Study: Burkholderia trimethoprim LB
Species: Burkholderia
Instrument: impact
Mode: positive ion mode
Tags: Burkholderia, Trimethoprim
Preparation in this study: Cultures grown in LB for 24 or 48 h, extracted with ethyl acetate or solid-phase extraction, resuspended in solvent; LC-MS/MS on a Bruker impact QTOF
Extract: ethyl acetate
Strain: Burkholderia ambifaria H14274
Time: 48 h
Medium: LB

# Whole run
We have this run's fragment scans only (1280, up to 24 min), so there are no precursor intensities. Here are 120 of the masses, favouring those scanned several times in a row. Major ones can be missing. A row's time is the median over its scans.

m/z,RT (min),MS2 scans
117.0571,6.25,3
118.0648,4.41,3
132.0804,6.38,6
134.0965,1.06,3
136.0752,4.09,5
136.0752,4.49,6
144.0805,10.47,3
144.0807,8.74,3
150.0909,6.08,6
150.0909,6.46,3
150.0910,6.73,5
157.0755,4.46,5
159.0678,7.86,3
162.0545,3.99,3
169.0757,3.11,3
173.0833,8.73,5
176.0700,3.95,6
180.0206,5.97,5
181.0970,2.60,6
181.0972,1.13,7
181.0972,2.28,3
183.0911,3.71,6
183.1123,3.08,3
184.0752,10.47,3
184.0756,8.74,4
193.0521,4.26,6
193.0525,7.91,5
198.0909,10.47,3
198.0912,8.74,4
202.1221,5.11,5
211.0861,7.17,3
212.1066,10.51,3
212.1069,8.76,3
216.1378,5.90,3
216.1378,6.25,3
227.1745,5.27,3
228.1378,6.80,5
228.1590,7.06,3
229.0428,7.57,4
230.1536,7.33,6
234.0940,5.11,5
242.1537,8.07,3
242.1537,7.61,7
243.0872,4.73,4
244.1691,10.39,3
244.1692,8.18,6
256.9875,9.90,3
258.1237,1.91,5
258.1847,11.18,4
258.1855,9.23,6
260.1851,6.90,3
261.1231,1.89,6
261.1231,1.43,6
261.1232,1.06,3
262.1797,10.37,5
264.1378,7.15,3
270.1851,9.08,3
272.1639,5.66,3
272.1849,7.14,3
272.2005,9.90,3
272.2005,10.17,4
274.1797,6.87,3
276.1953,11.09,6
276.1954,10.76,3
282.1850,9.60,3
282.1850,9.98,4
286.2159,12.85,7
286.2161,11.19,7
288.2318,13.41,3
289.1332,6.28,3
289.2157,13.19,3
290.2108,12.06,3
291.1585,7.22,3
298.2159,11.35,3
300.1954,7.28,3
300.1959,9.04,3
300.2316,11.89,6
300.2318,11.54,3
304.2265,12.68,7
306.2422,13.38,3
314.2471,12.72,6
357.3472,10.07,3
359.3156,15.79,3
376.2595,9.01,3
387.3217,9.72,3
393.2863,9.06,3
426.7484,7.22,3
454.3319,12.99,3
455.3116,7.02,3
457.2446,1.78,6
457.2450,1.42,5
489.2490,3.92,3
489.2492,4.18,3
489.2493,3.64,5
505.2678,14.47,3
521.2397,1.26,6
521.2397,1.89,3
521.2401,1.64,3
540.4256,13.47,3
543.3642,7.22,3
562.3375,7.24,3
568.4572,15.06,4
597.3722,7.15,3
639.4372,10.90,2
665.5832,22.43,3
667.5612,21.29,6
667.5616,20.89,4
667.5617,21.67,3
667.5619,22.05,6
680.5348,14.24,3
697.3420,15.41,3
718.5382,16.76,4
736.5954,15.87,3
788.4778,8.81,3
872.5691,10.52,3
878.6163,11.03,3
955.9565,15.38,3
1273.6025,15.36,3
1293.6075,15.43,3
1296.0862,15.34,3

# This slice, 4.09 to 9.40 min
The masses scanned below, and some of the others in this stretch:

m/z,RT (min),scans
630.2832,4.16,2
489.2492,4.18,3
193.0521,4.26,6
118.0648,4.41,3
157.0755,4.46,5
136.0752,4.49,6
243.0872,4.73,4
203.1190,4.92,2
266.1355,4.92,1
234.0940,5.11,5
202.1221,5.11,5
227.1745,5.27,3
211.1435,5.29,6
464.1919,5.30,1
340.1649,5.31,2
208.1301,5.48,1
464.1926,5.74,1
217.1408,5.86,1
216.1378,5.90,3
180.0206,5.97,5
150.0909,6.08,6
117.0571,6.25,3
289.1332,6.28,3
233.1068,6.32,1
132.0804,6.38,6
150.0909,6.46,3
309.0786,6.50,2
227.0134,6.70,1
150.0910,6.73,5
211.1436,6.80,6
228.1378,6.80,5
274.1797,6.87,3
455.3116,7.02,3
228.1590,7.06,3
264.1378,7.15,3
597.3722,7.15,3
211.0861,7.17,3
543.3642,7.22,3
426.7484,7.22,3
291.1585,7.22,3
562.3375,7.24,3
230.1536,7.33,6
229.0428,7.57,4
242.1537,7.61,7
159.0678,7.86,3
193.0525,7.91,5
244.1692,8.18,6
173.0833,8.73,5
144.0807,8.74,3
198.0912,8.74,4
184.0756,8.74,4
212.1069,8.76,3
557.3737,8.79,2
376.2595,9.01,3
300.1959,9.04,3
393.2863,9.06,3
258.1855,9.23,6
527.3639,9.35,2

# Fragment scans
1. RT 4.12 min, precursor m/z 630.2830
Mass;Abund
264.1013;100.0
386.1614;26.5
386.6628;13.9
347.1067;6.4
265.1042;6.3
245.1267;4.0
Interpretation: Ranked ion formulas (unconfirmed): C32H44N3O8S+ 0.11.

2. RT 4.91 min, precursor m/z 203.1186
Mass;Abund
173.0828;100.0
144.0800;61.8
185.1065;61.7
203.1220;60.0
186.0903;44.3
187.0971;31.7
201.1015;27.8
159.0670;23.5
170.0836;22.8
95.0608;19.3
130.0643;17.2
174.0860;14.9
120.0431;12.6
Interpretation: Fragments with one fitting formula: 144.0800 C10H10N+, 130.0643 C9H8N+, 95.0608 C5H7N2+. Possible markers: 130.0643 (indole methylene).

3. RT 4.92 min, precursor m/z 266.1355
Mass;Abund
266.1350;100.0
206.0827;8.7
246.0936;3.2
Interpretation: Ion formula C12H21NNaO4+; adduct and structure open. This ion alone may not settle the call.

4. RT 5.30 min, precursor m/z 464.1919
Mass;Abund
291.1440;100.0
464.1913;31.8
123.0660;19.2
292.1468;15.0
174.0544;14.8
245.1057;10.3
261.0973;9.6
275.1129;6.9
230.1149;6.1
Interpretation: Tentative composition C24H26N5O5+. (p = 0.60).
Peaks: 123.0660: C5H7N4+ | 174.0544: C10H8NO2+ | 245.1057: C17H13N2+ | 261.0973: C12H13N4O3+ | 275.1129: C13H15N4O3+ | 291.1440: C14H19N4O3+ | 464.1913: C24H26N5O5+ precursor

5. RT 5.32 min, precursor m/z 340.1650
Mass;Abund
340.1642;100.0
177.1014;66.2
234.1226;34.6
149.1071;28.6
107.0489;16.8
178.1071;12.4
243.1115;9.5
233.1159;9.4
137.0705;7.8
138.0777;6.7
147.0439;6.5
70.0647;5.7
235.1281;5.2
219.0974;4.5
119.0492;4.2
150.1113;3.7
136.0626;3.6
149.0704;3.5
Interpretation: C19H22N3O3+; most likely C19H21N3O3 as [M+H]+. No structure assigned. A better scan would help confirm this. (p = 0.72).
Peaks: 70.0647: C4H8N+ | 107.0489: C7H7O+ | 119.0492: C8H7O+ | 137.0705: C7H9N2O+ | 138.0777: C7H10N2O+• | 147.0439: C9H7O2+ | 149.0704: C8H9N2O+ | 149.1071: C9H13N2+ | 177.1014: C10H13N2O+ | 233.1159: C14H17O3+ | 234.1226: C12H16N3O2+ | 243.1115: C14H15N2O2+ | 340.1642: C19H22N3O3+ precursor

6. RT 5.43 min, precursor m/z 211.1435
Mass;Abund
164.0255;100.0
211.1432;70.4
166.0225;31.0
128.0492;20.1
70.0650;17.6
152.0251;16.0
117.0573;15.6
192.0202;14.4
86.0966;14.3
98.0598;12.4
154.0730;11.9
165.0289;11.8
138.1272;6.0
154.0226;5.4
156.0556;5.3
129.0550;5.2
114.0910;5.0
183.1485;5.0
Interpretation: Ion formula C11H19N2O2+; adduct and structure open. Some main peaks are unassigned, so the spectrum may be mixed.

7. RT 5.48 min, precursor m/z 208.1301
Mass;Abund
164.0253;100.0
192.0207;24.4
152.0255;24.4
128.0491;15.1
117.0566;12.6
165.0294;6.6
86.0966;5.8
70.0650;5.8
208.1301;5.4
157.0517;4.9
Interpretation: Fragments with one fitting formula: 86.0966 C5H12N+, 70.0650 C4H8N+.

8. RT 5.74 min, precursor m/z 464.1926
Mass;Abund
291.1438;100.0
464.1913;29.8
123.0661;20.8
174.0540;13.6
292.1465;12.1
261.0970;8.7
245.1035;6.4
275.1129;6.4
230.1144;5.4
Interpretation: Tentative composition C24H26N5O5+. (p = 0.60).
Peaks: 123.0661: C5H7N4+ | 174.0540: C10H8NO2+ | 245.1035: C12H13N4O2+ | 261.0970: C12H13N4O3+ | 275.1129: C13H15N4O3+ | 291.1438: C14H19N4O3+ | 464.1913: C24H26N5O5+ precursor

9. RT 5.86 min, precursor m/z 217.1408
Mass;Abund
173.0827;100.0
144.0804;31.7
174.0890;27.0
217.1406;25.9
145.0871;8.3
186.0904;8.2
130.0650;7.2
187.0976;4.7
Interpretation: [M+H]+ of C14H17NO; best candidate, uncertain: 2-butyl-3-methyl-1H-quinolin-4-one, CCCCc1[nH]c2ccccc2c(=O)c1C. (p = 0.55) Likely class: Quinolines and derivatives. What was isolated is the M+1 isotope of that ion.

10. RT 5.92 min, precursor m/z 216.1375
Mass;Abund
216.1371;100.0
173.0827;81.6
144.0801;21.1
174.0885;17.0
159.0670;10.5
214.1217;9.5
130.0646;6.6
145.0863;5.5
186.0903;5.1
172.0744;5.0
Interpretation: [M+H]+ of C14H17NO; a weak lead is 2-butyl-3-methyl-1H-quinolin-4-one, CCCCc1[nH]c2ccccc2c(=O)c1C or something close to it. (p = 0.52). Likely class: Quinolines and derivatives.
Possible structures for C14H17NO [M+H]+ (probability): 2-butyl-3-methyl-1H-quinolin-4-one, CCCCc1[nH]c2ccccc2c(=O)c1C (0.40) | not listed (0.60)
Peaks: 130.0646: C9H8N+ | 144.0801: C10H10N+ | 159.0670: C10H9NO+• | 172.0744: C11H10NO+ | 173.0827: C11H11NO+• | 186.0903: C12H12NO+ | 216.1371: C14H18NO+ precursor

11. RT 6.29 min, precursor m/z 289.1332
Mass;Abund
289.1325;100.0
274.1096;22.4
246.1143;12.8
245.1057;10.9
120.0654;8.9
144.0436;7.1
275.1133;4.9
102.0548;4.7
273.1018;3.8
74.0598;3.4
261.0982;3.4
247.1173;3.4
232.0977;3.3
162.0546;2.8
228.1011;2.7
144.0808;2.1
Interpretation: C19H17N2O+; most likely C19H16N2O as [M+H]+. No structure assigned. (p = 0.88).
Peaks: 74.0598: C3H8NO+ | 144.0436: C9H6NO+ | 144.0808: C10H10N+ | 245.1057: C17H13N2+ | 246.1143: C17H14N2+• | 273.1018: C18H13N2O+ | 274.1096: C18H14N2O+• | 289.1325: C19H17N2O+ precursor

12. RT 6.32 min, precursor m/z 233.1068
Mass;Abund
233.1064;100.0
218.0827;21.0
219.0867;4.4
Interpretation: C16H13N2+; most likely C16H12N2 as [M+H]+. No structure assigned. (p = 0.81).
Possible structures for C16H12N2 [M+H]+ (probability): Cryptolepine, Cn1c2c3ccccc3nc-2cc2ccccc21 (0.18) | Neocryptolepine, Cn1c2nc3ccccc3c-2cc2ccccc21 (0.13) | not listed (0.69)
Peaks: 218.0827: C15H10N2+• | 233.1064: C16H13N2+ precursor

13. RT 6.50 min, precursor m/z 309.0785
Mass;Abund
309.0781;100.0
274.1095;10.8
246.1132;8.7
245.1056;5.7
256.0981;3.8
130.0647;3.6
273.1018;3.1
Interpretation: C18H14ClN2O+; most likely C18H13ClN2O as [M+H]+. No structure assigned. (p = 0.86).
Possible structures for C18H13ClN2O [M+H]+ (probability): 5-chloro-3-[(1-methylindol-3-yl)methylidene]-1H-indol-2-one, Cn1cc(C=C2C(=O)Nc3ccc(Cl)cc32)c2ccccc21 (0.06) | Cc1cc(Cl)c2cc(C=C3C(=O)Nc4ccccc43)[nH]c2c1 (0.06) | 6-chloro-3-[(1-methylindol-3-yl)methylidene]-1H-indol-2-one, Cn1cc(C=C2C(=O)Nc3cc(Cl)ccc32)c2ccccc21 (0.03) | not listed (0.85)
Peaks: 130.0647: C9H8N+ | 245.1056: C17H13N2+ | 246.1132: C17H14N2+• | 256.0981: C18H12N2+• | 273.1018: C18H13N2O+ | 274.1095: C18H14N2O+• | 309.0781: C18H14ClN2O+ precursor

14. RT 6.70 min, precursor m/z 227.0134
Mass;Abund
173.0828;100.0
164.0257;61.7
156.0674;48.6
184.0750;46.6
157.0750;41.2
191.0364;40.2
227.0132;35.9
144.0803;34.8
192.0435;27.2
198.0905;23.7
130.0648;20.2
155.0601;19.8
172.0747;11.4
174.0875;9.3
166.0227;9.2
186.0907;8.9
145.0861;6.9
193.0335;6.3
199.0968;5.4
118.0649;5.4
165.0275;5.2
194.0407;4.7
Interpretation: Neutral losses: HCl to 191.0364.

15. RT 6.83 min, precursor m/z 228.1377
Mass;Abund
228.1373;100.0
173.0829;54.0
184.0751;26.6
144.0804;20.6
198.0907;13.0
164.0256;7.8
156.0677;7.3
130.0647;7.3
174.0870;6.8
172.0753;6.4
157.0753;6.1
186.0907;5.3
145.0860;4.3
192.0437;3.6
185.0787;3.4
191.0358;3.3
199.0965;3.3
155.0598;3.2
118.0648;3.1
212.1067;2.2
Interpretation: Neutral losses: C4H8 to 172.0753. Ranked ion formulas (unconfirmed): C15H18NO+ 0.84. Top candidate: [M+H]+ of C15H17NO. Under C15H18NO+: assigned ions: 212.1067 C14H14NO+, 198.0907 C13H12NO+, 186.0907 C12H12NO+, 184.0751 C12H10NO+, 172.0753 C11H10NO+, 144.0804 C10H10N+, 130.0647 C9H8N+, 118.0648 C8H8N+.

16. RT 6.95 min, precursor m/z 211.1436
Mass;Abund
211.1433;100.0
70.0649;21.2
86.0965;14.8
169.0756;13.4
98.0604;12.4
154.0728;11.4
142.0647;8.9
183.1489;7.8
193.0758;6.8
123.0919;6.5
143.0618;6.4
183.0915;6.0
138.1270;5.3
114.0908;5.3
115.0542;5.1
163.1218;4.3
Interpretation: [M+H]+ of C11H18N2O2; probably Cyclo(proline-leucine), CC(C)CC1NC(=O)C2CCCN2C1=O or a near isomer. (p = 0.82). Likely class: Carboxylic acids and derivatives.
Possible structures for C11H18N2O2 [M+H]+ (probability): Cyclo(proline-leucine), CC(C)CC1NC(=O)C2CCCN2C1=O (0.40) | not listed (0.60)
Peaks: 70.0649: C4H8N+ | 86.0965: C5H12N+ | 98.0604: C5H8NO+ | 114.0908: C6H12NO+ | 115.0542: C9H7+ | 123.0919: C7H11N2+ | 138.1270: C9H16N+ | 154.0728: C7H10N2O2+• | 163.1218: C10H15N2+ | 183.1489: C10H19N2O+ | 211.1433: C11H19N2O2+ precursor

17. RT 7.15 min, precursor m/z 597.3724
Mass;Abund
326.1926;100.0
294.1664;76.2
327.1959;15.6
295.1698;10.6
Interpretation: Ranked ion formulas (unconfirmed): C31H53N2O9+ 0.08.

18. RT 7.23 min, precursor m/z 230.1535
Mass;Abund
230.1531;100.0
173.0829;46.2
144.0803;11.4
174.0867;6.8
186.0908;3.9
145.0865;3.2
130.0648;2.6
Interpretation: [M+H]+ of C15H19NO; best candidate, uncertain: 3-Methyl-2-pentyl-1H-quinolin-4-one, CCCCCc1[nH]c2ccccc2c(=O)c1C. (p = 0.62). Likely class: Quinolines and derivatives.
Possible structures for C15H19NO [M+H]+ (probability): 3-Methyl-2-pentyl-1H-quinolin-4-one, CCCCCc1[nH]c2ccccc2c(=O)c1C (0.62) | 1-Methyl-2-pentyl-4(1H)-quinolinone, CCCCCc1cc(=O)c2ccccc2n1C (0.04) | 2-methyl-3-pentyl-1H-quinolin-4-one, CCCCCc1c(C)[nH]c2ccccc2c1=O (0.04) | not listed (0.30)
Peaks: 130.0648: C9H8N+ | 144.0803: C10H10N+ | 173.0829: C11H11NO+• | 186.0908: C12H12NO+ | 230.1531: C15H20NO+ precursor

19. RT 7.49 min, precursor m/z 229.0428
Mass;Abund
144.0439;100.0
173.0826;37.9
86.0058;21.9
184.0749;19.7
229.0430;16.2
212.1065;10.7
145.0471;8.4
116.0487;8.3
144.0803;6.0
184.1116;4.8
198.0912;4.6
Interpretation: [M+H]+ of C12H8N2OS, probably Indothiazinone, O=C(c1nccs1)c1c[nH]c2ccccc12. (p = 0.76). Likely class: Indoles and derivatives. A better scan would help confirm this.
Possible structures for C12H8N2OS [M+H]+ (probability): Indothiazinone, O=C(c1nccs1)c1c[nH]c2ccccc12 (0.76) | not listed (0.24)
Peaks: 86.0058: C3H4NS+ | 116.0487: C8H6N+ | 144.0439: C9H6NO+ | 229.0430: C12H9N2OS+ precursor

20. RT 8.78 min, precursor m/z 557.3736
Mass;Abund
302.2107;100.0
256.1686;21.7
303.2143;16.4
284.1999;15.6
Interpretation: Ranked ion formulas (unconfirmed): C26H58N2O6PS+ 0.32.

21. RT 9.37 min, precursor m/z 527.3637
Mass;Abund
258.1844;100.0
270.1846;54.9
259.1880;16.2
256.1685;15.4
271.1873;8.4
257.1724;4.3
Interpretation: Tentative composition C35H47N2O2+. (p = 0.73).
Peaks: 256.1685: C17H22NO+ | 258.1844: C17H24NO+ | 270.1846: C18H24NO+

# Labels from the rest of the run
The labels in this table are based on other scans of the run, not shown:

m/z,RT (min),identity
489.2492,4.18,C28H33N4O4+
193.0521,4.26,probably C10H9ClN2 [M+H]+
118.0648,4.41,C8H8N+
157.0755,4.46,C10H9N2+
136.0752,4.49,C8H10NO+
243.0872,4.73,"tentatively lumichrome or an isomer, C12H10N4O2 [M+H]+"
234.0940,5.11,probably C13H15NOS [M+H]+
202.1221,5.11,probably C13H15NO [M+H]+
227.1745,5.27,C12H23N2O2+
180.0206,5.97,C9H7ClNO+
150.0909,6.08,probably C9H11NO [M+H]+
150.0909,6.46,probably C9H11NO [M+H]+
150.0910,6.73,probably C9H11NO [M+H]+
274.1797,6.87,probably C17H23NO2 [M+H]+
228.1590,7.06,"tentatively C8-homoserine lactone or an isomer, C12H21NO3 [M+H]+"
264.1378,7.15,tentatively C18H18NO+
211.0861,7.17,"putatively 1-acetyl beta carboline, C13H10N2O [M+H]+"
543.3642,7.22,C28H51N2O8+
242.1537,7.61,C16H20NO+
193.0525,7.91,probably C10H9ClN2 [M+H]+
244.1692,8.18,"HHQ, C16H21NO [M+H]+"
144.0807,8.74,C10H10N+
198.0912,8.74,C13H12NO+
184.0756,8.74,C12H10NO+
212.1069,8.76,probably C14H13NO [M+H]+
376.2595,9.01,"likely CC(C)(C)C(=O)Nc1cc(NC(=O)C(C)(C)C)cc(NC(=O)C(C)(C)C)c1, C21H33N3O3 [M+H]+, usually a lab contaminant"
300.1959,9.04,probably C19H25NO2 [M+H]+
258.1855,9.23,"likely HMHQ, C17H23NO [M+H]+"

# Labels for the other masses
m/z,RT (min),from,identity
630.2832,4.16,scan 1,not assigned
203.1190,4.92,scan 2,not assigned
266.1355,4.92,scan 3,probably C12H21NNaO4+
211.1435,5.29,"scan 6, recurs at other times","probably C11H19N2O2+ (the spectrum may be mixed) (perhaps background, or a peak's tail)"
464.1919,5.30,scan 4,tentatively C24H26N5O5+
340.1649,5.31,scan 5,probably C19H21N3O3 [M+H]+
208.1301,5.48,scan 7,not assigned
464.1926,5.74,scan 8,tentatively C24H26N5O5+
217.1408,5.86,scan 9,perhaps an isotope peak of C14H18NO+
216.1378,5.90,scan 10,"tentatively 2-butyl-3-methyl-1H-quinolin-4-one or an isomer, C14H17NO [M+H]+"
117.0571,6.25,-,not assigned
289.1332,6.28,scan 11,probably C19H16N2O [M+H]+
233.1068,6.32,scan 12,probably C16H12N2 [M+H]+
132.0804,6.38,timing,probably [M+H-H2O]+ of the molecule that gives 150.0909 (C9H11NO)
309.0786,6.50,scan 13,probably C18H13ClN2O [M+H]+
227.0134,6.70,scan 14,not assigned
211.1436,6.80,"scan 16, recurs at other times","likely Cyclo(proline-leucine) or an isomer, C11H18N2O2 [M+H]+ (perhaps background, or a peak's tail)"
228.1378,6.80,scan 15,not assigned
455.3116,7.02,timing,probably [2M+H]+ of the molecule that gives 228.1590 (tentatively C8-homoserine lactone or an isomer)
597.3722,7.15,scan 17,not assigned
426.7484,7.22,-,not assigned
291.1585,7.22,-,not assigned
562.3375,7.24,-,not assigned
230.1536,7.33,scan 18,"tentatively 3-Methyl-2-pentyl-1H-quinolin-4-one, C15H19NO [M+H]+"
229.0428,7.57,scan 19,"likely Indothiazinone, C12H8N2OS [M+H]+"
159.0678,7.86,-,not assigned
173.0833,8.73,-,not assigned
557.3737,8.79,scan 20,not assigned
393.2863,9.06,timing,"probably [M+NH4]+ of the molecule that gives 376.2595 (C21H33N3O3), usually a lab contaminant"
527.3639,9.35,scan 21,tentatively C35H47N2O2+

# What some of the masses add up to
- At 6.46 min, 2 masses probably come from one molecule, C9H11NO: 150.0909 [M+H]+ and 132.0804 [M+H-H2O]+.
- At 7.06 min, 2 masses probably come from one molecule, tentatively C8-homoserine lactone or an isomer (C12H21NO3): 228.1590 [M+H]+ and 455.3116 [2M+H]+.
- At 9.01 min, 2 masses probably come from one molecule, likely CC(C)(C)C(=O)Nc1cc(NC(=O)C(C)(C)C)cc(NC(=O)C(C)(C)C)c1 (C21H33N3O3), usually a lab contaminant: 376.2595 [M+H]+ and 393.2863 [M+NH4]+.